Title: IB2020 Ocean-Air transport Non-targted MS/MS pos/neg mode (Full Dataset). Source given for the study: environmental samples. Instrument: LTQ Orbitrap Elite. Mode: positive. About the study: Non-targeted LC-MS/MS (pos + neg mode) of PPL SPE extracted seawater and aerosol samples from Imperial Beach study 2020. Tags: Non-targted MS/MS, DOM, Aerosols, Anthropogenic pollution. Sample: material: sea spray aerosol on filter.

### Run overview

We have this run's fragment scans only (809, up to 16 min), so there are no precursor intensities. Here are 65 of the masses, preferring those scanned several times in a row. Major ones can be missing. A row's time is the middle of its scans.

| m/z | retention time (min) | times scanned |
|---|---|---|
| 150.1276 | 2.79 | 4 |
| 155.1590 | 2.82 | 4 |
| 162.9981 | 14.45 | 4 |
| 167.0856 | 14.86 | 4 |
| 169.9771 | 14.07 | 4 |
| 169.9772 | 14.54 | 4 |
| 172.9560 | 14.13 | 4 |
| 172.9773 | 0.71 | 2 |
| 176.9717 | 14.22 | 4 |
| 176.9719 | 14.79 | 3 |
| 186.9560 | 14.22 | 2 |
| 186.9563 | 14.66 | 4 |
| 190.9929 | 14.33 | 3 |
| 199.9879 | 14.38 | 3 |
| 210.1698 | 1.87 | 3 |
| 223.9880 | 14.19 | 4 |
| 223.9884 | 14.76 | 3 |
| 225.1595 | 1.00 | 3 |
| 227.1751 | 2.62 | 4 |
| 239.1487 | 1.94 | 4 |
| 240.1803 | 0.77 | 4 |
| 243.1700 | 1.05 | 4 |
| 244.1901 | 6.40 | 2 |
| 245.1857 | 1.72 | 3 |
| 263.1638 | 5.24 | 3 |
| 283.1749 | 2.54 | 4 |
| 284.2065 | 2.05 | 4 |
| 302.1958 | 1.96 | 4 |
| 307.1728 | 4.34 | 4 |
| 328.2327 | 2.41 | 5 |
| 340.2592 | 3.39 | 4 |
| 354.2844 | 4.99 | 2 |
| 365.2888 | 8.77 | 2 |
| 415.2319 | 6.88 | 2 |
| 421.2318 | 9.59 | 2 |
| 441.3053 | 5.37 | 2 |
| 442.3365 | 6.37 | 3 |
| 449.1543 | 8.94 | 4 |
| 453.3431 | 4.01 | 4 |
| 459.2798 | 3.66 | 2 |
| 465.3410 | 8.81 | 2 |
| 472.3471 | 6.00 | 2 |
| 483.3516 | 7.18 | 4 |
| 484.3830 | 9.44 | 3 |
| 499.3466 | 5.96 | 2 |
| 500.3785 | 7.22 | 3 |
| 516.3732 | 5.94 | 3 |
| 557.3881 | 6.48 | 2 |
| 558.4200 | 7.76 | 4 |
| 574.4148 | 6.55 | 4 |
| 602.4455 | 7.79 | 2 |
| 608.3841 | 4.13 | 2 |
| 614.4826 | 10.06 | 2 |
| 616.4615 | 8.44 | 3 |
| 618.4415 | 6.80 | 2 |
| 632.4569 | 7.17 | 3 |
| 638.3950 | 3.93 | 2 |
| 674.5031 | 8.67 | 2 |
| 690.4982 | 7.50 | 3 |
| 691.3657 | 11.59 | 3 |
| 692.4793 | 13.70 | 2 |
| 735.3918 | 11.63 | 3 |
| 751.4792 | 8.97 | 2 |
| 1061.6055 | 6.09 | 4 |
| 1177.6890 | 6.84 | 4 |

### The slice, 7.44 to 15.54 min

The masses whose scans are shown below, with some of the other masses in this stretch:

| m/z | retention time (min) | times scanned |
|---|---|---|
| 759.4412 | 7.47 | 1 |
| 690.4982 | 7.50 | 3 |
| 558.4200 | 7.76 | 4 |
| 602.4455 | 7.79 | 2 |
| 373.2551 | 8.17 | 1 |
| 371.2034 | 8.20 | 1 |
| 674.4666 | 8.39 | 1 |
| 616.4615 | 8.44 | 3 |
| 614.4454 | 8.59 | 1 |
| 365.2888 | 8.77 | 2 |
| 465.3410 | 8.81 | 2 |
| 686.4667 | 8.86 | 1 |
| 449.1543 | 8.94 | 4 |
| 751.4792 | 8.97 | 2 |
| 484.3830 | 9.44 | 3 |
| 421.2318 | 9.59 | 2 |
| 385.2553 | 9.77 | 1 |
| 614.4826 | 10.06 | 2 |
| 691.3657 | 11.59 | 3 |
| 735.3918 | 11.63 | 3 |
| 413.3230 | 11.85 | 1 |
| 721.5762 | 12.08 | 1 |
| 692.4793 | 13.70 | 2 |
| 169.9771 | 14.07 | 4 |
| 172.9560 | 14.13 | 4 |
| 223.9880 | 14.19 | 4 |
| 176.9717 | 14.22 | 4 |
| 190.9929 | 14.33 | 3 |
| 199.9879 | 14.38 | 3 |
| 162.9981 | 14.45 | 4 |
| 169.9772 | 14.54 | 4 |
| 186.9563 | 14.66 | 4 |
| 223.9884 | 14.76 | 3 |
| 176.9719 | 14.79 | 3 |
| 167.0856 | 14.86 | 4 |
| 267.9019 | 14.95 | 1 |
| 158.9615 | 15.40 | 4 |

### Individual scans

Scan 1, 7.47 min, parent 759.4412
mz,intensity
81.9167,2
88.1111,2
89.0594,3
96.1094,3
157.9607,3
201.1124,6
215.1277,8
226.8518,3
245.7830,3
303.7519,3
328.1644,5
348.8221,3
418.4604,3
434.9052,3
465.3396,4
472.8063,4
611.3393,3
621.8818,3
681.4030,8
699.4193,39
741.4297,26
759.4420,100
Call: Precursor loses H2O to 741.4297, C2H4O2 to 699.4193. Tentative formulas, best first: C41H63N2O11+ 0.59. The first would be C41H62N2O11 as [M+H]+. Under C41H63N2O11+: fragment formulas: 741.4297 C41H61N2O10+, 699.4193 C39H59N2O9+, 611.3393 C32H51O11+, 465.3396 C24H49O8+, 215.1277 C11H19O4+, 201.1124 C10H17O4+, 88.1111 C5H14N+.

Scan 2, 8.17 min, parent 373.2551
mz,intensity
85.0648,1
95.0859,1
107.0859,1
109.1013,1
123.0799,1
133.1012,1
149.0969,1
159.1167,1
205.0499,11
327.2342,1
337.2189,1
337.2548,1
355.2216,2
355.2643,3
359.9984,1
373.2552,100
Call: By mass alone: 159.1167 C12H15+, 133.1012 C10H13+, 109.1013 C8H13+, 107.0859 C8H11+, 95.0859 C7H11+.

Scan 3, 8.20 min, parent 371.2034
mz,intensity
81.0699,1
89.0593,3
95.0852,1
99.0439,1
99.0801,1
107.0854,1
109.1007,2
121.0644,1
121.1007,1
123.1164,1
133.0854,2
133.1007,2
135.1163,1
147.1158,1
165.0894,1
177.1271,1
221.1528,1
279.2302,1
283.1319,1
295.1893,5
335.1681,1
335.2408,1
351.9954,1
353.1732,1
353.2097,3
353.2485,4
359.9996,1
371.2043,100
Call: Ion C17H32NaO7+, likely [M+Na]+ of C17H32O7; structure open. This ion alone may not settle the call.
Annotated peaks: 81.0699 = C6H9+; 89.0593 = C4H9O2+; 95.0852 = C7H11+; 99.0439 = C5H7O2+; 99.0801 = C6H11O+; 107.0854 = C8H11+; 109.1007 = C8H13+; 121.0644 = C8H9O+; 121.1007 = C9H13+; 123.1164 = C9H15+; 133.0854 = C6H13O3+; 133.1007 = C10H13+; 135.1163 = C10H15+; 147.1158 = C11H15+; 177.1271 = C12H17O+; 221.1528 = C14H21O2+; 295.1893 = C17H27O4+; 371.2043 = precursor

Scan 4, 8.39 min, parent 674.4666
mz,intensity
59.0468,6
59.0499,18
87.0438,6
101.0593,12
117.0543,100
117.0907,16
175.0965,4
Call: Ion formula probably C32H68NO13+.
Annotated peaks: 59.0499 = C3H7O+; 87.0438 = C4H7O2+; 101.0593 = C5H9O2+; 117.0543 = C5H9O3+; 117.0907 = C6H13O2+; 175.0965 = C8H15O4+

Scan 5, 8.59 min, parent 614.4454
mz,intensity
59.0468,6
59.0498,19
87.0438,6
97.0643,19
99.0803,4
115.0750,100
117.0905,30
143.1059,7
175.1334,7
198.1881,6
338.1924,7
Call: Ion C30H64NO11+, likely [M+NH4]+ of C30H60O11; structure open. Class: Organooxygen compounds.
Annotated peaks: 59.0498 = C3H7O+; 87.0438 = C4H7O2+; 97.0643 = C6H9O+; 99.0803 = C6H11O+; 115.0750 = C6H11O2+; 117.0905 = C6H13O2+; 143.1059 = C8H15O2+
Candidates for C30H60O11 [M+NH4]+, with the chance of each: 13% CC(O)COC(C)COC(C)COC(C)COC(C)COC(C)COC(C)COC(C)COC(C)COCC1CO1 (in silico); 87% none of these

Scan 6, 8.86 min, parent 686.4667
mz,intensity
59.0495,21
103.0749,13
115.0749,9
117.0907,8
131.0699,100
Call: Ion formula probably C33H68NO13+.
Annotated peaks: 59.0495 = C3H7O+; 103.0749 = C5H11O2+; 115.0749 = C6H11O2+; 117.0907 = C6H13O2+; 131.0699 = C6H11O3+

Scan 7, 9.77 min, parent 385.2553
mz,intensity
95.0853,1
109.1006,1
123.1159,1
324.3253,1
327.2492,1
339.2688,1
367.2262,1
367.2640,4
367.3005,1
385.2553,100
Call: By mass alone: 123.1159 C9H15+, 109.1006 C8H13+, 95.0853 C7H11+.

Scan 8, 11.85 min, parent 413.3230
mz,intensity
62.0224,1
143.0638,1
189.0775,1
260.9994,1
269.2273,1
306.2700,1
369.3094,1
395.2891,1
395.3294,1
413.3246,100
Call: Ion formula C22H46NaO5+; adduct and structure open. This ion alone may not settle the call.

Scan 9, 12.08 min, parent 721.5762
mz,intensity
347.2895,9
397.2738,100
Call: Ion C42H82NaO5S+, likely [M+Na]+ of C42H82O5S; structure open. This ion alone may not settle the call.
Annotated peaks: 347.2895 = C21H40NaO2+; 397.2738 = C21H42NaO3S+

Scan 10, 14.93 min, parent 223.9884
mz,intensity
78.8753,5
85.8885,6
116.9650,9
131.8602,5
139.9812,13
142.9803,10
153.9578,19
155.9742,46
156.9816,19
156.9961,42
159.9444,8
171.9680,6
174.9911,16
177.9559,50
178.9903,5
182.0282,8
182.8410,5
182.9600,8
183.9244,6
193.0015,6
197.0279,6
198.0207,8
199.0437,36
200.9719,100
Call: Reads as inorganic or metal-containing ion.

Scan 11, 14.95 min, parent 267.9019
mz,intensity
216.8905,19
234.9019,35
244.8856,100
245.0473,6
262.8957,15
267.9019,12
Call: Reads as inorganic or metal-containing ion.

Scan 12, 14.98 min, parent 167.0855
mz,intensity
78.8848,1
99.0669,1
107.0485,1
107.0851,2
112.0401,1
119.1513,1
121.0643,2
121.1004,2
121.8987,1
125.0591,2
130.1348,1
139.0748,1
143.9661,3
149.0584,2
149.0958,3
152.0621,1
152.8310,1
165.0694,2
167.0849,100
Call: Ion formula probably C13H11+. May be an in-source fragment.

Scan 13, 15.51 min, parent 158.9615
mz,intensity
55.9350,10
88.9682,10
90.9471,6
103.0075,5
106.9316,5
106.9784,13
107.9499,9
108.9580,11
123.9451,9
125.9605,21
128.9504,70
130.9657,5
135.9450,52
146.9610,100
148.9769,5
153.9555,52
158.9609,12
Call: Reads as salt cluster ion.

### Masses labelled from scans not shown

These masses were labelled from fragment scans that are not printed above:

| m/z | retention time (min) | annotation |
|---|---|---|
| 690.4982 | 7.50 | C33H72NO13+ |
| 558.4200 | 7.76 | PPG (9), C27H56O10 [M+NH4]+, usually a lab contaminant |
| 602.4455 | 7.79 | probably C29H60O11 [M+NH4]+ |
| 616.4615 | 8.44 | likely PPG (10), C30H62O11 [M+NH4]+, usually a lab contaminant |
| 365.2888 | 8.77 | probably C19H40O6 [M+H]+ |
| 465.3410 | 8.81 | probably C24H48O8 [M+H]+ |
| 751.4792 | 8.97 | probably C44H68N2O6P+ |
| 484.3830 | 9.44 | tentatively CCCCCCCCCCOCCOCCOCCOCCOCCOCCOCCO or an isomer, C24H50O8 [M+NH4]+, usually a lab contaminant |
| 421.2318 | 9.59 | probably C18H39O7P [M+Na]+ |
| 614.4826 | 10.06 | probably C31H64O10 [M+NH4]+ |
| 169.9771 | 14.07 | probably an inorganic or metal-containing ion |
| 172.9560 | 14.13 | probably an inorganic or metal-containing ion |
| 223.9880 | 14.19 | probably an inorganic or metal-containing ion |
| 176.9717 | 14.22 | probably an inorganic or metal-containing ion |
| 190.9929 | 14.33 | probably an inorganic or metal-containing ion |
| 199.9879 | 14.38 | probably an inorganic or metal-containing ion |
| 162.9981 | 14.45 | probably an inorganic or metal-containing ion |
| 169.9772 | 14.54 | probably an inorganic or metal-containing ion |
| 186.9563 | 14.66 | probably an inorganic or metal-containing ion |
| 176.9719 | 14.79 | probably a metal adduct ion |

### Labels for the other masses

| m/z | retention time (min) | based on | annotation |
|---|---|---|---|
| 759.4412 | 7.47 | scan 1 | not assigned |
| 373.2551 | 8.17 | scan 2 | not assigned |
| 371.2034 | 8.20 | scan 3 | probably C17H32O7 [M+Na]+ |
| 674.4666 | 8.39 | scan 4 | tentatively C32H68NO13+ |
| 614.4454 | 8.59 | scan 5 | probably C30H60O11 [M+NH4]+ |
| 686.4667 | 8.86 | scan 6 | tentatively C33H68NO13+ |
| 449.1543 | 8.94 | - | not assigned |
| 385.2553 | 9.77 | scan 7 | not assigned |
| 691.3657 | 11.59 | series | probably an ethoxylated polymer, one of a series with steps of C2H4O |
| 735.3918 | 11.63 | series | probably an ethoxylated polymer, one of a series with steps of C2H4O |
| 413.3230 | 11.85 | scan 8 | probably C22H46NaO5+ |
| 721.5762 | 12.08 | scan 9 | probably C42H82O5S [M+Na]+ |
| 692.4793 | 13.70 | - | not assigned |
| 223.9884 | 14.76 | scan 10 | probably an inorganic or metal-containing ion |
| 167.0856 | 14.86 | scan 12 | tentatively C13H11+ |
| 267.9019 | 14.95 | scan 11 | probably an inorganic or metal-containing ion |
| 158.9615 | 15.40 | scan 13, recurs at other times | probably a salt cluster ion (perhaps background, or a peak's tail) |